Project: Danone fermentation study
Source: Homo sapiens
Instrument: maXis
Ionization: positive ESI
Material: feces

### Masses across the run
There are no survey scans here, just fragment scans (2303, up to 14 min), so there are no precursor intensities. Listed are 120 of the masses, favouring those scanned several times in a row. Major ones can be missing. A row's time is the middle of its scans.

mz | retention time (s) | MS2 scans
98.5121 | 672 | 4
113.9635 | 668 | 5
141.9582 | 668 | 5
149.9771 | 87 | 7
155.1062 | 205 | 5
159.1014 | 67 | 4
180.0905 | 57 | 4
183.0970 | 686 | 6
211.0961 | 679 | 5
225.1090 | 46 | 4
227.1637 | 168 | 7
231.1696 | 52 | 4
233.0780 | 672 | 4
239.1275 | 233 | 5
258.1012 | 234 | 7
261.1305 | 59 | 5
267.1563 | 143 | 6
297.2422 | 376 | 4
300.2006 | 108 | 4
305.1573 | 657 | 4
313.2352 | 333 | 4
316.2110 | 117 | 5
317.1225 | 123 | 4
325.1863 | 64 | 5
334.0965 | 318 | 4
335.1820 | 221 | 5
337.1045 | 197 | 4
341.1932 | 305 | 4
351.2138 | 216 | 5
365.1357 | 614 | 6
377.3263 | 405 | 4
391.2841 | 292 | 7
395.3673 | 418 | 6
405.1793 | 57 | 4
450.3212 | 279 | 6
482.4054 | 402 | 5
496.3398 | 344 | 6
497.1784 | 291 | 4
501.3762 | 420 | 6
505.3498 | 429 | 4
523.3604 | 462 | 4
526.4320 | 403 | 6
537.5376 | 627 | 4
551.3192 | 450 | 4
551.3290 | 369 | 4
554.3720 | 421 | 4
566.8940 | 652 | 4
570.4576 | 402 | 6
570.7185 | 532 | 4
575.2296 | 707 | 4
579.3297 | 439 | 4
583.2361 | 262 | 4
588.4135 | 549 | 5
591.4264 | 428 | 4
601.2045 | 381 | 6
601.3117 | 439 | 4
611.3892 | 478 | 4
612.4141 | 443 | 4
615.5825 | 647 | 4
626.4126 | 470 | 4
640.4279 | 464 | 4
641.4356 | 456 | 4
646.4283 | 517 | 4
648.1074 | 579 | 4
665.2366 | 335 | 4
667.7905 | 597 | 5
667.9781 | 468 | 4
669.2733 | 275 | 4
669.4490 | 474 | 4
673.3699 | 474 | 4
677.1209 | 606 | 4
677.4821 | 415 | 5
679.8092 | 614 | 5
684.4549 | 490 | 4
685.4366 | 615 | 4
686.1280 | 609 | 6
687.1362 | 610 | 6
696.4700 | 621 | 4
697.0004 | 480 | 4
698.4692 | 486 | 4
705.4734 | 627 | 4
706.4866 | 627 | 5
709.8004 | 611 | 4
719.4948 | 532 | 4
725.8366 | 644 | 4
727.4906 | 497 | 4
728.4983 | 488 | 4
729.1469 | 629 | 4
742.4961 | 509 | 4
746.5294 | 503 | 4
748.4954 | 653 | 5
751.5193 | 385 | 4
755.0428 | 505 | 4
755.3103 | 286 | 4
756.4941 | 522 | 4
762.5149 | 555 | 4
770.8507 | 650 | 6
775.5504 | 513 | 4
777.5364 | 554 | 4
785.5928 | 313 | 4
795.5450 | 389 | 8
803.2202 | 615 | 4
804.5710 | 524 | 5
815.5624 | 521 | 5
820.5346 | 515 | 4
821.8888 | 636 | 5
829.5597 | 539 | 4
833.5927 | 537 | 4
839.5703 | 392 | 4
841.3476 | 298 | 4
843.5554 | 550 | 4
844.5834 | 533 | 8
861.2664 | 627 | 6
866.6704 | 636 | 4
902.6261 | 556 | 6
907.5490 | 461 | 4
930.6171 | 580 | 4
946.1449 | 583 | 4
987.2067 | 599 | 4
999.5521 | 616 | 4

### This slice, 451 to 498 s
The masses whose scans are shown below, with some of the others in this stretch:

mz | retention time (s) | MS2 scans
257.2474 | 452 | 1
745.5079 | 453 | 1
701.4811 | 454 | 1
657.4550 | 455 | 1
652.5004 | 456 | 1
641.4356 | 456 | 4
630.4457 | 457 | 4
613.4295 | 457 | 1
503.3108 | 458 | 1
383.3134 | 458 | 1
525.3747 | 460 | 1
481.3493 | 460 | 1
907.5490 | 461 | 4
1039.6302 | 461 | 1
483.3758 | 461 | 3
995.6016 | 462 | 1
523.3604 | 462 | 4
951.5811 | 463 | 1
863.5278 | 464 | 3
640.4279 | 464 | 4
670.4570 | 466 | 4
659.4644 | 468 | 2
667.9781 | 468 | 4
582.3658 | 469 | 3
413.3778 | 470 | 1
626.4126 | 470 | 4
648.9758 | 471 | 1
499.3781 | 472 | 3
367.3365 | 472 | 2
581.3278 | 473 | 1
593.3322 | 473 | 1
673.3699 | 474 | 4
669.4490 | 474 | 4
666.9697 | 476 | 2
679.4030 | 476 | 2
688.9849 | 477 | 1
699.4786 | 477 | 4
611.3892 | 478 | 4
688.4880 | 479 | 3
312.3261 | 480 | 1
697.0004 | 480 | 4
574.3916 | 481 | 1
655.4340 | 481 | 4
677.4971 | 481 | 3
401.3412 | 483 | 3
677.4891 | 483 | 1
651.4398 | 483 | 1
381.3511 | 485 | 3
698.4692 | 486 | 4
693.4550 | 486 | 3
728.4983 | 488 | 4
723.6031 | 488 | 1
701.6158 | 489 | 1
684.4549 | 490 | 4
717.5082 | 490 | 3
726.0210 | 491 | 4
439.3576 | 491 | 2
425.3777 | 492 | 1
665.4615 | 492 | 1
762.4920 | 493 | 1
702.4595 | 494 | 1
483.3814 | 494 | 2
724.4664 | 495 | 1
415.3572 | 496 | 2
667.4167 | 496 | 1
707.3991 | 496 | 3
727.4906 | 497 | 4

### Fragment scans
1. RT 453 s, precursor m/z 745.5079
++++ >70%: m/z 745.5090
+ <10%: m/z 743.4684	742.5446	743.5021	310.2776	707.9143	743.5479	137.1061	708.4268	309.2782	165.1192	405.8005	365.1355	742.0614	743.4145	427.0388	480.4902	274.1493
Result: Ion formula probably C38H74NaO12+. A better scan would help confirm this.

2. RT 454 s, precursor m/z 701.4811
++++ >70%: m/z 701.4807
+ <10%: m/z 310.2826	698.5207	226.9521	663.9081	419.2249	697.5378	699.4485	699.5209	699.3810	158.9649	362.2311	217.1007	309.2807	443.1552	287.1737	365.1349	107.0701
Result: Ion formula probably C36H70NaO11+. A better scan would help confirm this.

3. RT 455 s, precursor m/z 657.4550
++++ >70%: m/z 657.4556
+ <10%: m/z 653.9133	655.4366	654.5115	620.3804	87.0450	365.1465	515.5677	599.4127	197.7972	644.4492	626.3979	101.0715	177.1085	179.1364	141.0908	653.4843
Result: Ion formula probably C34H66NaO10+. Another ion of the same compound would help confirm this.

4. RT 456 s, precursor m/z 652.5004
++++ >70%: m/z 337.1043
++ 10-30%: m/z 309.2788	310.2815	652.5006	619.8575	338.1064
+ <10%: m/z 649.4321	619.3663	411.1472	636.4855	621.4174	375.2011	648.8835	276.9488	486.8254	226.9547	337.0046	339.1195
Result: Composition C34H70NO10+; not identified further. A better scan would help confirm this.

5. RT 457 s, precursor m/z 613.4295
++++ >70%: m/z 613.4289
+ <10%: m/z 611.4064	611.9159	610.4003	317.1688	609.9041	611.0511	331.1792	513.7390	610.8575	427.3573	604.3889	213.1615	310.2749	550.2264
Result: Ion formula probably C32H62NaO9+. Another ion of the same compound would help confirm this.

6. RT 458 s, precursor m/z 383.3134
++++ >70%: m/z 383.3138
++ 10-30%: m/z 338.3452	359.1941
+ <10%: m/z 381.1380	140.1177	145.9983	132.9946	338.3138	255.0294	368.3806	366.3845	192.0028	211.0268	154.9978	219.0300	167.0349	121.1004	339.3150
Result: Low-mass fragments fit 140.1177 C7H14N3+. No confident formula. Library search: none.

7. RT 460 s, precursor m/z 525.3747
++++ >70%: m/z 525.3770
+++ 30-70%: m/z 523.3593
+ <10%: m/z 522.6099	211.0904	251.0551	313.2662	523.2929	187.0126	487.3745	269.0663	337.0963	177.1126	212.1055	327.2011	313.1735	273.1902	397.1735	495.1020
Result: Composition C28H54NaO7+; not identified further. A better scan would help confirm this.

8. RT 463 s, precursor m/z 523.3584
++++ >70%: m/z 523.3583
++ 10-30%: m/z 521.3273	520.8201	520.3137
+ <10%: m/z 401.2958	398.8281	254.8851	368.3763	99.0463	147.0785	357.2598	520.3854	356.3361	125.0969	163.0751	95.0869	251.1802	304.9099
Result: Ion formula probably C28H52NaO7+. A better scan would help confirm this.

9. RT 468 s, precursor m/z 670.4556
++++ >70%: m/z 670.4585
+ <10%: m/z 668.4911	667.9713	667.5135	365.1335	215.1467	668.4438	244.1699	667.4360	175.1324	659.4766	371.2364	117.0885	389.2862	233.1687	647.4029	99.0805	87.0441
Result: Low-mass fragments fit 99.0805 C6H11O+, 87.0441 C4H7O2+. No confident formula. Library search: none.

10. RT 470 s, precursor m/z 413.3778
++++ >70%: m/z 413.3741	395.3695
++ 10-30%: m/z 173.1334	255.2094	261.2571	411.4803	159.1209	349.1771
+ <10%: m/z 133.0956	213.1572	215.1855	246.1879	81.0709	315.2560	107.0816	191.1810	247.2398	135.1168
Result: Low-mass fragments fit 135.1168 C10H15+, 107.0816 C3H11N2O2+. No confident formula. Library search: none.

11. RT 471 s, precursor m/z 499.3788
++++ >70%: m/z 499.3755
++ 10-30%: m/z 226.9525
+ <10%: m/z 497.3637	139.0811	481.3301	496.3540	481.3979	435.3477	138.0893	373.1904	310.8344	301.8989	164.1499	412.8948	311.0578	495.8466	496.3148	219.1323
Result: Ion formula probably C32H51O4+. A better scan would help confirm this.

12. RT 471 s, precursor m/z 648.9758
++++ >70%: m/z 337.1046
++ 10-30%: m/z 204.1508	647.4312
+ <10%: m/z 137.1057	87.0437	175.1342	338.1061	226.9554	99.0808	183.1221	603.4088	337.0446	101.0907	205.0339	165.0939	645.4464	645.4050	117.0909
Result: Low-mass fragments fit 99.0808 C6H11O+, 87.0437 C4H7O2+. No confident formula. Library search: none.

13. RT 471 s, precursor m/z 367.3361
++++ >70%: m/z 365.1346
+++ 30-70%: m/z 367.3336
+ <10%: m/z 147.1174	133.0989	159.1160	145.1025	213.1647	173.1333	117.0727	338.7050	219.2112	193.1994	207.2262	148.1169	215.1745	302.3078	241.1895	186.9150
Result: Composition C27H43+; not identified further. A better scan would help confirm this. Much of the strong signal is not assigned to this ion.

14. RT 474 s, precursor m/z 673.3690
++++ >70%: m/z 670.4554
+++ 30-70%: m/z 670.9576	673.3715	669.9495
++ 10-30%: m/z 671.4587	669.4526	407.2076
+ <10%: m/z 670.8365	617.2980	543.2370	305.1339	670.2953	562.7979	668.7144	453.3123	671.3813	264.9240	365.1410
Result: Ion formula probably C39H54NaO8+. Another ion of the same compound would help confirm this. Much of the strong signal is not assigned to this ion.

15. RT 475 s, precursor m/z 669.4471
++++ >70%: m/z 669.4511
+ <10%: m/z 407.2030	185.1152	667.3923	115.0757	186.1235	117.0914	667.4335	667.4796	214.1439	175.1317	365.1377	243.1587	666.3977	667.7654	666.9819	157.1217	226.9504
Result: Low-mass fragments fit 157.1217 C9H17O2+. No confident formula. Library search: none.

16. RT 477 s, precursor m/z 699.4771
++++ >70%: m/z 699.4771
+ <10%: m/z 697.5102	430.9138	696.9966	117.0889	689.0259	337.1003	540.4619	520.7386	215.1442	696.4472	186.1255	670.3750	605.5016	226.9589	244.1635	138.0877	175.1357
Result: Ion formula probably C40H68NaO8+. Another ion of the same compound would help confirm this.

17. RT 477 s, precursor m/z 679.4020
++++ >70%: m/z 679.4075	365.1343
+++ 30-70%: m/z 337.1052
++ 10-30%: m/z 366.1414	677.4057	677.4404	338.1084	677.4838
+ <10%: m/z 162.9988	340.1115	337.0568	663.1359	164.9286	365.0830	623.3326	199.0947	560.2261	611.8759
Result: Ion formula probably C37H59O11+. A better scan would help confirm this.

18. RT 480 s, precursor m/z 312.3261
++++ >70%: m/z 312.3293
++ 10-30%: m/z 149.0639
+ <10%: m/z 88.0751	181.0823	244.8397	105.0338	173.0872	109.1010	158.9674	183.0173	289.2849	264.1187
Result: Low-mass fragments fit 109.1010 C8H13+, 88.0751 C4H10NO+. No confident formula. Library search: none.

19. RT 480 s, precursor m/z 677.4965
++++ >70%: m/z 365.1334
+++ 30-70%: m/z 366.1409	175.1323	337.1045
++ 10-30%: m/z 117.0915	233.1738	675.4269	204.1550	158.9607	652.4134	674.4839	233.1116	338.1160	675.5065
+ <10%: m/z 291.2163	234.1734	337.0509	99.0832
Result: Ion formula probably C40H69O8+. A better scan would help confirm this.

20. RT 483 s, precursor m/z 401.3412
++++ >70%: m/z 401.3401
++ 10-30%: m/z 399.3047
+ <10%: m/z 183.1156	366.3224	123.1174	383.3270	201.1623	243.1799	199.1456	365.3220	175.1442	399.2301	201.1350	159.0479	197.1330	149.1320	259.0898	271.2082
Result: C27H45O2+; most likely C27H44O2 as [M+H]+. No structure assigned.

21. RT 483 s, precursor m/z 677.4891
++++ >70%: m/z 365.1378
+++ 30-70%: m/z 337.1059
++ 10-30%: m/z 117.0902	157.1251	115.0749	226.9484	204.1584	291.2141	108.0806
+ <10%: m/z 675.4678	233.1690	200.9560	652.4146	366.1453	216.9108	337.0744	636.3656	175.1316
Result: Low-mass fragments fit 115.0749 C6H11O2+, 108.0806 C7H10N+. No confident formula. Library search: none.

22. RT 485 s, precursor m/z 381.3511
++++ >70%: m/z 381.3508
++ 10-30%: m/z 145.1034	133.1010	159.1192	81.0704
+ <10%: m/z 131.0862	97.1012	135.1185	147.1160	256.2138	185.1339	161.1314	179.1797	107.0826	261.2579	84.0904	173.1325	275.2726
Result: Composition C28H45+; not identified further. A better scan would help confirm this.

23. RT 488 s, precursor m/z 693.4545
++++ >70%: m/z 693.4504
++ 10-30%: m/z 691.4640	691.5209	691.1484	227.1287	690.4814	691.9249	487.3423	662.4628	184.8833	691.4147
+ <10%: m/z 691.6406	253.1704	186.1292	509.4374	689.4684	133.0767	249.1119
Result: Composition C37H66NaO10+; not identified further. A better scan would help confirm this.

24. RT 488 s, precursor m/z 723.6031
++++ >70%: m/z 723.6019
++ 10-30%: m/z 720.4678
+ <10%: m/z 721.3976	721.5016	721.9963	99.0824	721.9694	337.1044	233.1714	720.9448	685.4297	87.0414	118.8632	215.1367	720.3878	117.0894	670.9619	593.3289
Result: Ion formula probably C44H80N2NaO4+. Another ion of the same compound would help confirm this.

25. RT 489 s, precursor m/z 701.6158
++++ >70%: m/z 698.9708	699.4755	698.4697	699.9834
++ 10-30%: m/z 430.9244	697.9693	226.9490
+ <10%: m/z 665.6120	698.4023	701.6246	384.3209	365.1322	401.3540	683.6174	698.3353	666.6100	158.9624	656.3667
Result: Ion formula probably C44H81N2O4+. A better scan would help confirm this. Much of the strong signal is not assigned to this ion.

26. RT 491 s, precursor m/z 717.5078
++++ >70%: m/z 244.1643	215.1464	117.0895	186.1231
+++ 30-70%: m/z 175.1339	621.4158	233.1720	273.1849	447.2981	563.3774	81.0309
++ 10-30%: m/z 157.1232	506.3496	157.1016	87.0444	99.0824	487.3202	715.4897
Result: Low-mass fragments fit 87.0444 C4H7O2+. No confident formula. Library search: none.

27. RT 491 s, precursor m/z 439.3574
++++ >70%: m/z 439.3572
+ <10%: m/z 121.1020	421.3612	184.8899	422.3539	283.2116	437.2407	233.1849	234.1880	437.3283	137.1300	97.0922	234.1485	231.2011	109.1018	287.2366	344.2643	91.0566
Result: Composition C30H47O2+; not identified further. A better scan would help confirm this.

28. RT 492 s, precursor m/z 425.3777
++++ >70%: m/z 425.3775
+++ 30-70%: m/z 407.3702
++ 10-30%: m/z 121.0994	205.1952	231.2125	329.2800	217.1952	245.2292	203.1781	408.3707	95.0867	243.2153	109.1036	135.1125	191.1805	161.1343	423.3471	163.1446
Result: Composition C30H49O+; not identified further.

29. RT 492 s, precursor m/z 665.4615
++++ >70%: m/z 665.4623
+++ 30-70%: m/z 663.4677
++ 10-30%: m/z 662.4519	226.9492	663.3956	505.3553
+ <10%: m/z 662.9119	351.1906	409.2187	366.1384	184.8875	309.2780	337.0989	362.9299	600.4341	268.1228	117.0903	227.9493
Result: Ion formula probably C36H66NaO9+. Another ion of the same compound would help confirm this.

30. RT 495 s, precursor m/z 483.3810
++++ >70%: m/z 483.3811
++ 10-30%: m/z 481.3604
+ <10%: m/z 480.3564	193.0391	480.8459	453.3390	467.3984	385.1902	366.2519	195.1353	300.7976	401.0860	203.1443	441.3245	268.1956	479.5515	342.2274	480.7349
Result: Ion formula probably C32H51O3+. A better scan would help confirm this.

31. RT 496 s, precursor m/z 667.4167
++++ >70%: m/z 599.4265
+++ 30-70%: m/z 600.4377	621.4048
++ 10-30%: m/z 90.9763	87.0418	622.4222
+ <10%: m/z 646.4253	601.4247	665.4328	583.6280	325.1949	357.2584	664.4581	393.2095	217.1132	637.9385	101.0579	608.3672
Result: Ion formula probably C38H60NaO8+. A better scan would help confirm this.
Assigned peaks: m/z 600.4377 C37H60O6+• | m/z 325.1949 C25H25+

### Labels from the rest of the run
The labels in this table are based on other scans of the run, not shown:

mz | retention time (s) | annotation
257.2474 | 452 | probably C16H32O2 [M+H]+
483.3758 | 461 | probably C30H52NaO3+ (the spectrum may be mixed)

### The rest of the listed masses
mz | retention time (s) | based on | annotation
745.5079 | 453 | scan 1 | tentatively C38H74NaO12+
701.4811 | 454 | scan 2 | tentatively C36H70NaO11+
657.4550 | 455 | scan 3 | tentatively C34H66NaO10+
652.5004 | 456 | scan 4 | probably C34H70NO10+
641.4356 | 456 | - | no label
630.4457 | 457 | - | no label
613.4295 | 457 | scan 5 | tentatively C32H62NaO9+
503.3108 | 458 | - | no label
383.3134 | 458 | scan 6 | no label
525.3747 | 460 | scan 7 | probably C28H54NaO7+
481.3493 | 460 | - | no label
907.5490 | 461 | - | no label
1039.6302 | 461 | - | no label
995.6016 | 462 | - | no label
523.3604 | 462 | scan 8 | tentatively C28H52NaO7+
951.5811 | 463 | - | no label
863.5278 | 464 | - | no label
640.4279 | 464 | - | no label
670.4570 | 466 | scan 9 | no label
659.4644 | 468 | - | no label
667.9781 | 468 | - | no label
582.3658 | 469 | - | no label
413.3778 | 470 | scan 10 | no label
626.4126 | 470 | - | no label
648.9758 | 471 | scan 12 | no label
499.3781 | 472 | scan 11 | tentatively C32H51O4+
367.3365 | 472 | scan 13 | probably C27H43+ (the spectrum may be mixed)
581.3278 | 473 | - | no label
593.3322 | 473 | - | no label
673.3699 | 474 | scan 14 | tentatively C39H54NaO8+ (the spectrum may be mixed)
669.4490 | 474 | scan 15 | no label
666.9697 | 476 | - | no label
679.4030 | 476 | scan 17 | tentatively C37H59O11+
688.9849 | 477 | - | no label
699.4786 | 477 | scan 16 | tentatively C40H68NaO8+
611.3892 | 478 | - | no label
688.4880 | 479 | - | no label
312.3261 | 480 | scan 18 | no label
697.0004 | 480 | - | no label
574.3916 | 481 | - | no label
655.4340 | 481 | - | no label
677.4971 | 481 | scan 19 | tentatively C40H69O8+
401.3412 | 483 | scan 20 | probably C27H44O2 [M+H]+
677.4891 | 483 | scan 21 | no label
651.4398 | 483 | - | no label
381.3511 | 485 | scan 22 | probably C28H45+
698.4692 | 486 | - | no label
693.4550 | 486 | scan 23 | probably C37H66NaO10+
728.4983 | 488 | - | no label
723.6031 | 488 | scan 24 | tentatively C44H80N2NaO4+
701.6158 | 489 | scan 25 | tentatively C44H81N2O4+ (the spectrum may be mixed)
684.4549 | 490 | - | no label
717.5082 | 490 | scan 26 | no label
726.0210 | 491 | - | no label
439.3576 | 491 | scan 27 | probably C30H47O2+
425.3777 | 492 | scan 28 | probably C30H49O+
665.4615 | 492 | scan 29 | tentatively C36H66NaO9+
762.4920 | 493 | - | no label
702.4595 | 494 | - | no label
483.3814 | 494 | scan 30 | tentatively C32H51O3+
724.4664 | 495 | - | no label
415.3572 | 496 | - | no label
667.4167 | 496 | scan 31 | tentatively C38H60NaO8+
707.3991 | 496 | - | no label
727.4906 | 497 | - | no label